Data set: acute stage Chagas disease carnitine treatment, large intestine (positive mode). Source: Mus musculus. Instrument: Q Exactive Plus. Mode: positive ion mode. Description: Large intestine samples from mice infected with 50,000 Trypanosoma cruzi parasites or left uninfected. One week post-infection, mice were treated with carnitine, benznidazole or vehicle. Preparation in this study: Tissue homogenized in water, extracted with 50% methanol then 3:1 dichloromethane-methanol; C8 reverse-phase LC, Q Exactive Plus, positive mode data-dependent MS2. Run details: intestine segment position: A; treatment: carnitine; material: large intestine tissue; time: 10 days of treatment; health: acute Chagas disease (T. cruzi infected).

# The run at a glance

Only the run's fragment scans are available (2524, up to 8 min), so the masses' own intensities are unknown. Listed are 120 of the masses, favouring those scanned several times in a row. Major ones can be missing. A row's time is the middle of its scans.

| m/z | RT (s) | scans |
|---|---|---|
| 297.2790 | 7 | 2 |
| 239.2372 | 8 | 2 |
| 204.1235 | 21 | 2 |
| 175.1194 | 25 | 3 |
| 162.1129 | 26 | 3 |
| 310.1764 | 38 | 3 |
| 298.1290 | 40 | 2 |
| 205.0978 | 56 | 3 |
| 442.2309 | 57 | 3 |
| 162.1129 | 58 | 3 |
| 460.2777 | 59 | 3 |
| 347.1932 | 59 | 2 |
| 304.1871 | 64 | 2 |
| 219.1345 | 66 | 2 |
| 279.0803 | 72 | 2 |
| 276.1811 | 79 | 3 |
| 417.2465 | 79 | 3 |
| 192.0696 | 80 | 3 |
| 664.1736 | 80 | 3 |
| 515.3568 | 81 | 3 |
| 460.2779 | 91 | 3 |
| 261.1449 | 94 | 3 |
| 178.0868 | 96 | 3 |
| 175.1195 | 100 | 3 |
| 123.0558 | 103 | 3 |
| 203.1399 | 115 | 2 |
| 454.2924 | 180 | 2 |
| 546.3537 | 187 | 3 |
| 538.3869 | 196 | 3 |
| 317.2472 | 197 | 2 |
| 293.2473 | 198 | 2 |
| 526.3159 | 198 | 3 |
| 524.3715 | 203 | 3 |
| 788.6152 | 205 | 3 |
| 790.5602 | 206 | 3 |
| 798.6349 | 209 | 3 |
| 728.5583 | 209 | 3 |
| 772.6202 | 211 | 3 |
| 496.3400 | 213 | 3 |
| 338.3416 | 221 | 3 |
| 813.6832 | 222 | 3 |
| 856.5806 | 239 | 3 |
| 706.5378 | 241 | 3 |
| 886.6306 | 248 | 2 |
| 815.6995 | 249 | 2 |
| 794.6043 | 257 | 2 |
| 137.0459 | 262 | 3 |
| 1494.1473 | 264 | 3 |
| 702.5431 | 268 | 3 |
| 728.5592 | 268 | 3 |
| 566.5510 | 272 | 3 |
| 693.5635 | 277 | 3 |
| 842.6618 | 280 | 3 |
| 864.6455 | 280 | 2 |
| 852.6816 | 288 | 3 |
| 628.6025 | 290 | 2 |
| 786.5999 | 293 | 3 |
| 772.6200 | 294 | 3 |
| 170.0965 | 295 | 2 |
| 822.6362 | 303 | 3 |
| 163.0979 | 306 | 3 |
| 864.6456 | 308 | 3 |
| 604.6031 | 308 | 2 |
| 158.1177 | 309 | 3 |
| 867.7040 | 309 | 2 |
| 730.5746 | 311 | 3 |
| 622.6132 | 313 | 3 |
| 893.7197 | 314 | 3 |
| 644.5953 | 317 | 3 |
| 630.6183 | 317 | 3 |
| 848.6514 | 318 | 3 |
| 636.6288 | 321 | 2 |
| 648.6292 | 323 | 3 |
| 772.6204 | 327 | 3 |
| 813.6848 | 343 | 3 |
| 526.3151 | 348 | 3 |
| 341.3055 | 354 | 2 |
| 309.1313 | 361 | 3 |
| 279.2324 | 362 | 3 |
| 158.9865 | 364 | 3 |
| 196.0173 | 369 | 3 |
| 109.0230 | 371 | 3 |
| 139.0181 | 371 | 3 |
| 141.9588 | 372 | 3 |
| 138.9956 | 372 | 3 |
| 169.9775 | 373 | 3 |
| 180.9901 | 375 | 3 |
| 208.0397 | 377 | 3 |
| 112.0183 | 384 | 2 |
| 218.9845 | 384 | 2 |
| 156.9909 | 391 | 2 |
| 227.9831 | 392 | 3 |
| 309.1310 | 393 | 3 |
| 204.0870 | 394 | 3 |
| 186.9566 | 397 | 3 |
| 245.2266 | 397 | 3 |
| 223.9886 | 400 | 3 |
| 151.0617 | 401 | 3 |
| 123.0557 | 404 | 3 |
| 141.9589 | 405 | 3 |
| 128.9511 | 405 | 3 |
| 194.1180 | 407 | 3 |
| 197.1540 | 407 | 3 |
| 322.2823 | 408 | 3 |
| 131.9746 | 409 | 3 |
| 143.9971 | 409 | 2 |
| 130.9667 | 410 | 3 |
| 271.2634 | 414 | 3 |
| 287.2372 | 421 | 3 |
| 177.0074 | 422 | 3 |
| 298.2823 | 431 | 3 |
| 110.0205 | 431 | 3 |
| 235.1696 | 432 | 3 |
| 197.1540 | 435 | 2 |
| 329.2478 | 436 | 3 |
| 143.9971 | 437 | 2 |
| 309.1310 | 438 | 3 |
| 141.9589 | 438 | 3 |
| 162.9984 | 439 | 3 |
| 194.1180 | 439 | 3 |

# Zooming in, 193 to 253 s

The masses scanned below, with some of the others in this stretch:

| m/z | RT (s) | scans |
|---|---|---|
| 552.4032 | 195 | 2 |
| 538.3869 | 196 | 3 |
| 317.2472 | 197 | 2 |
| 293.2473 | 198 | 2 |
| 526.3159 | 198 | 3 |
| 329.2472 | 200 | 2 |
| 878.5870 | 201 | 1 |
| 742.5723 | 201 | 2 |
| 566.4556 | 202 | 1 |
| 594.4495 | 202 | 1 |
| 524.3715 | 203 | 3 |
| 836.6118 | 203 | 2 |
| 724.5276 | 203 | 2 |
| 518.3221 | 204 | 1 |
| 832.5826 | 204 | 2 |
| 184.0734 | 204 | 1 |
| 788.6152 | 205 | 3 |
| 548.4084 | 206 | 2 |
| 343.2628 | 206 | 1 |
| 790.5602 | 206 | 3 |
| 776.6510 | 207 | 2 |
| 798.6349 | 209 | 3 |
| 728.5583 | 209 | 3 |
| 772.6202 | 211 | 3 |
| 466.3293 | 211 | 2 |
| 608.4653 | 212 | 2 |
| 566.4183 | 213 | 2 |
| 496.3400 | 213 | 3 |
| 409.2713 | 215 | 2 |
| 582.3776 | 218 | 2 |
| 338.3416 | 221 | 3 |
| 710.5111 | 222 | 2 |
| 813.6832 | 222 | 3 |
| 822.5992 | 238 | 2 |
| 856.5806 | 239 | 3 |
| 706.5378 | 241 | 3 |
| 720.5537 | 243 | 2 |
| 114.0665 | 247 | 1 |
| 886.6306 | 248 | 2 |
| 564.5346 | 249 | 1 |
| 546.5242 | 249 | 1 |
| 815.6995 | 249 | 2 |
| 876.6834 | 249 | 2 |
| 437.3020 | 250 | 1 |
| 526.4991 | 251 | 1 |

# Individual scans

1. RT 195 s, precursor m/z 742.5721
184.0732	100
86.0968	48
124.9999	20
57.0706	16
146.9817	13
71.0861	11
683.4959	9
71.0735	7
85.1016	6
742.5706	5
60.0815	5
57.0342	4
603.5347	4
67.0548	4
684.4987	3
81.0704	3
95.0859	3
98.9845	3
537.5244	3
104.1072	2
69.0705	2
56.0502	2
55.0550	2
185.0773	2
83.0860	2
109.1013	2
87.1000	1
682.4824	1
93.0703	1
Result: The ion is C40H82NNaO7P+. Class: Glycerophospholipids. This ion alone may not settle the call.
Annotated peaks: m/z 57.0342 C3H5O+ | m/z 57.0706 C4H9+ | m/z 60.0815 C3H10N+ | m/z 71.0861 C5H11+ | m/z 85.1016 C6H13+ | m/z 86.0968 C5H12N+ | m/z 146.9817 C2H5NaO4P+ | m/z 742.5706 C40H82NNaO7P+ (precursor)

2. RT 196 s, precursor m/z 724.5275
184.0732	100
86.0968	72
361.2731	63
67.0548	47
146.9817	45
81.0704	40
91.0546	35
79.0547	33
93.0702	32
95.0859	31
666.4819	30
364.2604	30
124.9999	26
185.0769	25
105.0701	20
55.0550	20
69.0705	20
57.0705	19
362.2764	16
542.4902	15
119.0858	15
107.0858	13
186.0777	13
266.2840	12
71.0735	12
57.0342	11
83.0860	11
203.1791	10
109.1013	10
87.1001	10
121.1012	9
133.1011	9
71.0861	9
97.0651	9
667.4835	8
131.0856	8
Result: The ion is C41H75NO7P+.
Annotated peaks: m/z 55.0550 C4H7+ | m/z 57.0342 C3H5O+ | m/z 57.0705 C4H9+ | m/z 67.0548 C5H7+ | m/z 69.0705 C5H9+ | m/z 71.0861 C5H11+ | m/z 79.0547 C6H7+ | m/z 81.0704 C6H9+ | m/z 83.0860 C6H11+ | m/z 86.0968 C5H12N+ | m/z 91.0546 C7H7+ | m/z 93.0702 C7H9+ | m/z 95.0859 C7H11+ | m/z 97.0651 C6H9O+ | m/z 105.0701 C8H9+ | m/z 107.0858 C8H11+ | m/z 109.1013 C8H13+ | m/z 119.0858 C9H11+ | m/z 121.1012 C9H13+ | m/z 124.9999 C2H6O4P+ | m/z 131.0856 C10H11+ | m/z 133.1011 C10H13+ | m/z 184.0732 C5H15NO4P+ | m/z 203.1791 C15H23+ | m/z 266.2840 C18H36N+ | m/z 361.2731 C23H37O3+ | m/z 364.2604 C18H39NO4P+

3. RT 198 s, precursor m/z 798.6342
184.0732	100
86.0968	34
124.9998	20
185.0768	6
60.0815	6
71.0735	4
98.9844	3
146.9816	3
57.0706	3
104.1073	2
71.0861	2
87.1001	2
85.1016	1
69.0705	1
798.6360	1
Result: [M+H]+ of PC O-38:3, C46H88NO7P.
Annotated peaks: m/z 60.0815 C3H10N+ | m/z 86.0968 C5H12N+ | m/z 124.9998 C2H6O4P+ | m/z 184.0732 C5H15NO4P+ | m/z 798.6360 C46H89NO7P+ (precursor)

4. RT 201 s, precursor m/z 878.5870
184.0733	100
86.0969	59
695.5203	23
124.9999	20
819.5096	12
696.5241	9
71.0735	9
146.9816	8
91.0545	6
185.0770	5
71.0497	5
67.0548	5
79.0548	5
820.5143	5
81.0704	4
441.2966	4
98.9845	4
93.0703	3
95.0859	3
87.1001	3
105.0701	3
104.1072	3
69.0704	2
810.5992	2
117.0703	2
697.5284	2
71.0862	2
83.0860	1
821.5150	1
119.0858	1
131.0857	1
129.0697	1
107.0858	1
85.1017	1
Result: The ion is C47H86NNaO10P+. This ion alone may not settle the call.
Annotated peaks: m/z 67.0548 C5H7+ | m/z 71.0497 C4H7O+ | m/z 79.0548 C6H7+ | m/z 81.0704 C6H9+ | m/z 86.0969 C5H12N+ | m/z 91.0545 C7H7+ | m/z 146.9816 C2H5NaO4P+

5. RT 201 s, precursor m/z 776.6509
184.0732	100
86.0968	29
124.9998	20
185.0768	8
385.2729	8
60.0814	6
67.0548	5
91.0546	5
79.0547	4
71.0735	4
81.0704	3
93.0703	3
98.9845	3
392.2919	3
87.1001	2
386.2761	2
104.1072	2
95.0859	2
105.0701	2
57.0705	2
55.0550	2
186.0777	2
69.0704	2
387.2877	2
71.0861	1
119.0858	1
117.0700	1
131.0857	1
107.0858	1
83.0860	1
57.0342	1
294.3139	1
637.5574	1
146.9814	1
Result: Level 3: PC O-36:0 | C44H90NO7P | [M+H]+.
Annotated peaks: m/z 60.0814 C3H10N+ | m/z 67.0548 C5H7+ | m/z 79.0547 C6H7+ | m/z 86.0968 C5H12N+ | m/z 91.0546 C7H7+ | m/z 124.9998 C2H6O4P+ | m/z 184.0732 C5H15NO4P+

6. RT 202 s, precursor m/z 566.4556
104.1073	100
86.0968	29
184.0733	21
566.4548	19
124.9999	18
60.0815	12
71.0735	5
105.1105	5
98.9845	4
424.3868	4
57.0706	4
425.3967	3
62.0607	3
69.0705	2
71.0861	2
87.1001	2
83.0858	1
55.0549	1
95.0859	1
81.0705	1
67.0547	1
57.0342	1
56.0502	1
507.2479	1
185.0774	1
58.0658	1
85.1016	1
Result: Likely formula C30H64NO6P ([M+H]+, ion C30H65NO6P+). Class: Glycerophospholipids.
Annotated peaks: m/z 60.0815 C3H10N+ | m/z 86.0968 C5H12N+ | m/z 98.9845 H4O4P+ | m/z 104.1073 C5H14NO+ | m/z 124.9999 C2H6O4P+ | m/z 184.0733 C5H15NO4P+ | m/z 566.4548 C30H65NO6P+ (precursor)

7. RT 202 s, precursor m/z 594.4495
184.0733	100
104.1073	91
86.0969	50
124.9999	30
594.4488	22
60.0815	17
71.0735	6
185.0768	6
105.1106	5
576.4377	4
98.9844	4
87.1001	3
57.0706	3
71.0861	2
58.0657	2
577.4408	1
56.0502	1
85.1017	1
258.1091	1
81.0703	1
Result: Fragments are those of a lysophosphatidylcholine. Mass fits LPC 23:0, C31H64NO7P, as [M+H]+.
Annotated peaks: m/z 60.0815 C3H10N+ | m/z 86.0969 C5H12N+ | m/z 98.9844 H4O4P+ | m/z 104.1073 C5H14NO+ | m/z 124.9999 C2H6O4P+ | m/z 184.0733 C5H15NO4P+ | m/z 576.4377 C31H63NO6P+ (loss of H2O) | m/z 594.4488 C31H65NO7P+ (precursor)

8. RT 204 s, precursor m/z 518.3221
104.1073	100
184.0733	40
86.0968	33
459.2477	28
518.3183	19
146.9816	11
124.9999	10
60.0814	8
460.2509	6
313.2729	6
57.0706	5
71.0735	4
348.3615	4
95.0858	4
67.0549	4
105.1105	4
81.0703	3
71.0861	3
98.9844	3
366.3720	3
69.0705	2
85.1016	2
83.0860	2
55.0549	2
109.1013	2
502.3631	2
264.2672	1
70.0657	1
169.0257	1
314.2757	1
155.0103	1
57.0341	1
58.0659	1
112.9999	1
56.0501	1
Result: C24H50NO7P, [M+Na]+: LPC 16:0 or an isomer (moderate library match). The spectrum gives chain length, not branching or attachment site.
Annotated peaks: m/z 57.0341 C3H5O+ | m/z 57.0706 C4H9+ | m/z 60.0814 C3H10N+ | m/z 67.0549 C5H7+ | m/z 69.0705 C5H9+ | m/z 71.0861 C5H11+ | m/z 81.0703 C6H9+ | m/z 83.0860 C6H11+ | m/z 85.1016 C6H13+ | m/z 86.0968 C5H12N+ | m/z 95.0858 C7H11+ | m/z 104.1073 C5H14NO+ | m/z 109.1013 C8H13+ | m/z 146.9816 C2H5NaO4P+ | m/z 313.2729 C19H37O3+ | m/z 459.2477 C21H41NaO7P+ (loss of C3H9N) | m/z 518.3183 C24H50NNaO7P+ (precursor)

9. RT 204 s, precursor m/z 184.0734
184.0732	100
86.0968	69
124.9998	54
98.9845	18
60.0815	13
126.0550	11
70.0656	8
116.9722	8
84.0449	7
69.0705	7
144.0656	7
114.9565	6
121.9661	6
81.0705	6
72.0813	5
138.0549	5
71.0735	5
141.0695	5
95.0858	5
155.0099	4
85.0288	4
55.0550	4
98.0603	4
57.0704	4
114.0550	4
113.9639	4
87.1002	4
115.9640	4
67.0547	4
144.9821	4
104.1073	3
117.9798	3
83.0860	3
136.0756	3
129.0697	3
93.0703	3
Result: The ion is C5H15NO4P+. Possibly formed in the source.
Annotated peaks: m/z 55.0550 C4H7+ | m/z 57.0704 C4H9+ | m/z 60.0815 C3H10N+ | m/z 67.0547 C5H7+ | m/z 69.0705 C5H9+ | m/z 70.0656 C4H8N+ | m/z 72.0813 C4H10N+ | m/z 84.0449 C4H6NO+ | m/z 86.0968 C5H12N+ (loss of H3PO4) | m/z 98.0603 C5H8NO+ | m/z 98.9845 H4O4P+ (loss of C5H11N) | m/z 104.1073 C5H14NO+ (loss of HPO3) | m/z 124.9998 C2H6O4P+ (loss of C3H9N) | m/z 184.0732 C5H15NO4P+ (precursor)

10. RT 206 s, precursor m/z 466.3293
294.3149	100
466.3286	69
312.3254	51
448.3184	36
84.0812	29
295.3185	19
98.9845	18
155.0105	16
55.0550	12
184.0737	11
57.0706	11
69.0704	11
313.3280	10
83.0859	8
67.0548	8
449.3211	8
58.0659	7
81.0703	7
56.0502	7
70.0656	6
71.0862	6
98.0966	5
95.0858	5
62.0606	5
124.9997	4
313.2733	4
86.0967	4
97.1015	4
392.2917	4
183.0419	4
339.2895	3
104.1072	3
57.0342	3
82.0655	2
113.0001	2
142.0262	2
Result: Likely formula C23H48NO6P ([M+H]+, ion C23H49NO6P+). Class: Glycerophospholipids.
Annotated peaks: m/z 55.0550 C4H7+ | m/z 56.0502 C3H6N+ | m/z 57.0706 C4H9+ | m/z 58.0659 C3H8N+ | m/z 62.0606 C2H8NO+ | m/z 67.0548 C5H7+ | m/z 69.0704 C5H9+ | m/z 70.0656 C4H8N+ | m/z 71.0862 C5H11+ | m/z 81.0703 C6H9+ | m/z 83.0859 C6H11+ | m/z 84.0812 C5H10N+ | m/z 86.0967 C5H12N+ | m/z 95.0858 C7H11+ | m/z 97.1015 C7H13+ | m/z 98.0966 C6H12N+ | m/z 98.9845 H4O4P+ | m/z 124.9997 C2H6O4P+ | m/z 155.0105 C3H8O5P+ | m/z 184.0737 C5H15NO4P+ | m/z 294.3149 C20H40N+ | m/z 312.3254 C20H42NO+ | m/z 313.2733 C19H37O3+ | m/z 392.2917 C20H43NO4P+ (loss of C3H6O2) | m/z 448.3184 C23H47NO5P+ (loss of H2O) | m/z 466.3286 C23H49NO6P+ (precursor)

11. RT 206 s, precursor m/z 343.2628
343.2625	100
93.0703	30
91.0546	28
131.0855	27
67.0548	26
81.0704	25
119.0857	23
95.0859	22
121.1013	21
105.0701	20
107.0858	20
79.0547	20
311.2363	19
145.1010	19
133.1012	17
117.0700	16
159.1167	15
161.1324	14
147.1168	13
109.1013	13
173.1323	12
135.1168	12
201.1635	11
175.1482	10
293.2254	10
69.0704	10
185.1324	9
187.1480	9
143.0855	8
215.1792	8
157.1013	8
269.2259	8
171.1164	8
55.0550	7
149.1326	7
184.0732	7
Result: The ion is C23H35O2+.
Annotated peaks: m/z 55.0550 C4H7+ | m/z 67.0548 C5H7+ | m/z 69.0704 C5H9+ | m/z 79.0547 C6H7+ | m/z 81.0704 C6H9+ | m/z 91.0546 C7H7+ | m/z 93.0703 C7H9+ | m/z 95.0859 C7H11+ | m/z 105.0701 C8H9+ | m/z 107.0858 C8H11+ | m/z 109.1013 C8H13+ | m/z 117.0700 C9H9+ | m/z 119.0857 C9H11+ | m/z 121.1013 C9H13+ | m/z 131.0855 C10H11+ | m/z 133.1012 C10H13+ | m/z 135.1168 C10H15+ | m/z 143.0855 C11H11+ | m/z 145.1010 C11H13+ | m/z 147.1168 C11H15+ | m/z 149.1326 C11H17+ | m/z 157.1013 C12H13+ | m/z 159.1167 C12H15+ | m/z 161.1324 C12H17+ | m/z 171.1164 C13H15+ | m/z 173.1323 C13H17+ | m/z 175.1482 C13H19+ | m/z 185.1324 C14H17+ | m/z 187.1480 C14H19+ | m/z 201.1635 C15H21+ | m/z 215.1792 C16H23+ | m/z 269.2259 C20H29+ (loss of C3H6O2) | m/z 311.2363 C22H31O+ (loss of CH4O) | m/z 343.2625 C23H35O2+ (precursor)

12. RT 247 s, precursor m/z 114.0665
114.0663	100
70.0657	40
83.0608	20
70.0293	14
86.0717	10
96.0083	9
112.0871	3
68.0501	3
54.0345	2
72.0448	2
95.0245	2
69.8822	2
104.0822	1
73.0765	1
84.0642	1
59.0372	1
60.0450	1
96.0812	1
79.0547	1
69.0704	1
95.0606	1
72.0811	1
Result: The ion is C4H8N3O+.

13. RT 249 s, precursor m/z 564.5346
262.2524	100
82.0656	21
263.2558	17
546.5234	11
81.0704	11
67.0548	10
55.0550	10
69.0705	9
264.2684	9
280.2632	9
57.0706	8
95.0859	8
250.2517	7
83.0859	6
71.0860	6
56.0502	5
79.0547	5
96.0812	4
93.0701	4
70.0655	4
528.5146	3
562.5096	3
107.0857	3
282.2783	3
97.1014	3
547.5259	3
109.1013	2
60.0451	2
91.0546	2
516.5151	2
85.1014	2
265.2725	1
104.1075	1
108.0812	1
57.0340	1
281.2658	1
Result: A weak lead: Cer 36:2;O2, C36H69NO3, [M+H]+.
Annotated peaks: m/z 55.0550 C4H7+ | m/z 56.0502 C3H6N+ | m/z 57.0706 C4H9+ | m/z 67.0548 C5H7+ | m/z 69.0705 C5H9+ | m/z 71.0860 C5H11+ | m/z 79.0547 C6H7+ | m/z 81.0704 C6H9+ | m/z 82.0656 C5H8N+ | m/z 83.0859 C6H11+ | m/z 93.0701 C7H9+ | m/z 95.0859 C7H11+ | m/z 96.0812 C6H10N+ | m/z 262.2524 C18H32N+ | m/z 264.2684 C18H34N+ | m/z 280.2632 C18H34NO+ | m/z 546.5234 C36H68NO2+ (loss of H2O)

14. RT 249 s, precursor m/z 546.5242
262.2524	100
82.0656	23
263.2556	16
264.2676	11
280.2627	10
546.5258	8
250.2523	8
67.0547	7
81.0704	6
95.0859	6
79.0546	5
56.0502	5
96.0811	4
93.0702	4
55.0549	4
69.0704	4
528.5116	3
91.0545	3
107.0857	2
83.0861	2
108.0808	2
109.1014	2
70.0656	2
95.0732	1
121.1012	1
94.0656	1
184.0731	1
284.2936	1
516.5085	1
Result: Appears at about the same time as scan 13, and together they fit one molecule, C36H69NO3, as [M+H]+ there and [M+H-H2O]+ here. A weak lead: Cer 36:2;O2, C36H69NO3, [M+H-H2O]+.
Annotated peaks: m/z 56.0502 C3H6N+ | m/z 67.0547 C5H7+ | m/z 79.0546 C6H7+ | m/z 81.0704 C6H9+ | m/z 82.0656 C5H8N+ | m/z 95.0859 C7H11+ | m/z 96.0811 C6H10N+ | m/z 250.2523 C17H32N+ | m/z 262.2524 C18H32N+ | m/z 280.2627 C18H34NO+ | m/z 546.5258 C36H68NO2+ (precursor)

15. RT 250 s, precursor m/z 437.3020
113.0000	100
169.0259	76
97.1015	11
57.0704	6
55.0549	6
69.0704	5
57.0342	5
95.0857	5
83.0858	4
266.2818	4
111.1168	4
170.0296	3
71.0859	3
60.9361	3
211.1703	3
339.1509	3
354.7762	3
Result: Likely formula C22H45O6P ([M+H]+, ion C22H46O6P+).
Annotated peaks: m/z 55.0549 C4H7+ | m/z 57.0342 C3H5O+ | m/z 57.0704 C4H9+ | m/z 69.0704 C5H9+ | m/z 83.0858 C6H11+ | m/z 95.0857 C7H11+ | m/z 97.1015 C7H13+ | m/z 113.0000 CH6O4P+ | m/z 169.0259 C4H10O5P+
Candidates for C22H45O6P [M+H]+, with the chance of each: CCCCCCCCC=CCCCCCCCCOCC(O)COP(=O)(O)OC (in silico), p=18% | other, p=82%

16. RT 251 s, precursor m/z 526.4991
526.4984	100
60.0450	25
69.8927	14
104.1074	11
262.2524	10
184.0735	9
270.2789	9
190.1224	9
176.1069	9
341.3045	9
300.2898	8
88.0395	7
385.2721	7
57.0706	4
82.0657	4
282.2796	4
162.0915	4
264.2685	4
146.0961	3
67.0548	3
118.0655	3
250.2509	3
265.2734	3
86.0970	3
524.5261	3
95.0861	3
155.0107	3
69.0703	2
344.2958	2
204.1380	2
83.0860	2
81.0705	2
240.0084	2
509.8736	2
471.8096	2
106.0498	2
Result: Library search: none. Formula: undetermined. Low-mass fragments fit 146.0961 C10H12N+, 118.0655 C8H8N+, 106.0498 C3H8NO3+, 104.1074 C5H14NO+, 95.0861 C7H11+, 88.0395 C3H6NO2+, 86.0970 C5H12N+, 83.0860 C6H11+, 82.0657 C5H8N+, 81.0705 C6H9+, 69.0703 C5H9+, 67.0548 C5H7+, 60.0450 C2H6NO+, 57.0706 C4H9+.

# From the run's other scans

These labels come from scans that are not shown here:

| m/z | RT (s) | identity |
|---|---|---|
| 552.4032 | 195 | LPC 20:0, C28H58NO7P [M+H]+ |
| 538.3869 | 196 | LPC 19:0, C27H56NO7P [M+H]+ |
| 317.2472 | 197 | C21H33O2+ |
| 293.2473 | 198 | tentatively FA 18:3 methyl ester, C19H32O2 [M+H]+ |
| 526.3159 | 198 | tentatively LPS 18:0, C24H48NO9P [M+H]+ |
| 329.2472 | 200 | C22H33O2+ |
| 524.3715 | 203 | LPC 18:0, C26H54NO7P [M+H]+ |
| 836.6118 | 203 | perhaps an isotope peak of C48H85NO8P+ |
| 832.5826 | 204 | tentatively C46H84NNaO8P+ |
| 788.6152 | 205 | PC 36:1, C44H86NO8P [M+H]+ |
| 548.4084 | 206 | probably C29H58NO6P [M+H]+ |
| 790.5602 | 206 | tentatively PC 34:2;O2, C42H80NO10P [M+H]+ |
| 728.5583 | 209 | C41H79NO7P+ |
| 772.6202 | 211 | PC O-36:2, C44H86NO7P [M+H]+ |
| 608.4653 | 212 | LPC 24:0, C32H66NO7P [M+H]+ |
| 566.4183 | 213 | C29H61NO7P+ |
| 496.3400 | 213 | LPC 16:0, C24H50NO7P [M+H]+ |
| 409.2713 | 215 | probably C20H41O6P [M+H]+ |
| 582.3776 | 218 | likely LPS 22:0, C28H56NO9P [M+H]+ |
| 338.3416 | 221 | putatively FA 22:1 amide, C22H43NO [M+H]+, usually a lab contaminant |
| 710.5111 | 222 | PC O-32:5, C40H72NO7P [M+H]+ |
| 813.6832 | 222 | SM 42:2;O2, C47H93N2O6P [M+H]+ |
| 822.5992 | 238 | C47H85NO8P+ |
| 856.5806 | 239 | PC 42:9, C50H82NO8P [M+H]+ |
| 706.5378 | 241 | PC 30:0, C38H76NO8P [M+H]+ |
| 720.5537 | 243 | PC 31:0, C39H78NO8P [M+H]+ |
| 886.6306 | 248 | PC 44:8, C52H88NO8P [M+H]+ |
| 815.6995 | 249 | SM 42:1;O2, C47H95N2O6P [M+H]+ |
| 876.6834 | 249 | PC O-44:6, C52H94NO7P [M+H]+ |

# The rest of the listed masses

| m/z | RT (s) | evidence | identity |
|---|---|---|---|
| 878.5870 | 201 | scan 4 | probably C47H86NNaO10P+ |
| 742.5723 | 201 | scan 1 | probably C40H82NNaO7P+ |
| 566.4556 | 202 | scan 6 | probably C30H64NO6P [M+H]+ |
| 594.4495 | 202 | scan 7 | LPC 23:0, C31H64NO7P [M+H]+ |
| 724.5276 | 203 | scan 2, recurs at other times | C41H75NO7P+ (perhaps background, or a peak's tail) |
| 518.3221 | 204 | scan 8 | tentatively LPC 16:0 or an isomer, C24H50NO7P [M+Na]+ |
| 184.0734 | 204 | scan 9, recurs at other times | C5H15NO4P+ (perhaps background, or a peak's tail) |
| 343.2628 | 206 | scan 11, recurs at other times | C23H35O2+ (perhaps background, or a peak's tail) |
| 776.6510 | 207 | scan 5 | PC O-36:0, C44H90NO7P [M+H]+ |
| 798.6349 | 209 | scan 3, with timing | PC O-38:3, C46H88NO7P [M+H]+, though it may just be [M+Na]+ of the molecule that gives 776.6510 (PC O-36:0) |
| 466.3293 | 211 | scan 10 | probably C23H48NO6P [M+H]+ |
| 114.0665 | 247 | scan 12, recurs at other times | probably C4H8N3O+ (perhaps background, or a peak's tail) |
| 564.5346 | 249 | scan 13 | tentatively Cer 36:2;O2, C36H69NO3 [M+H]+ |
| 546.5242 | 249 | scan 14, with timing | probably [M+H-H2O]+ of the molecule that gives 564.5346 (tentatively Cer 36:2;O2) |
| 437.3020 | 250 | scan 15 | probably C22H45O6P [M+H]+ |
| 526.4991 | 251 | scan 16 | unknown |

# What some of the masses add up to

- At 249 s, 2 masses probably come from one molecule, tentatively Cer 36:2;O2 (C36H69NO3): 564.5346 [M+H]+ and 546.5242 [M+H-H2O]+.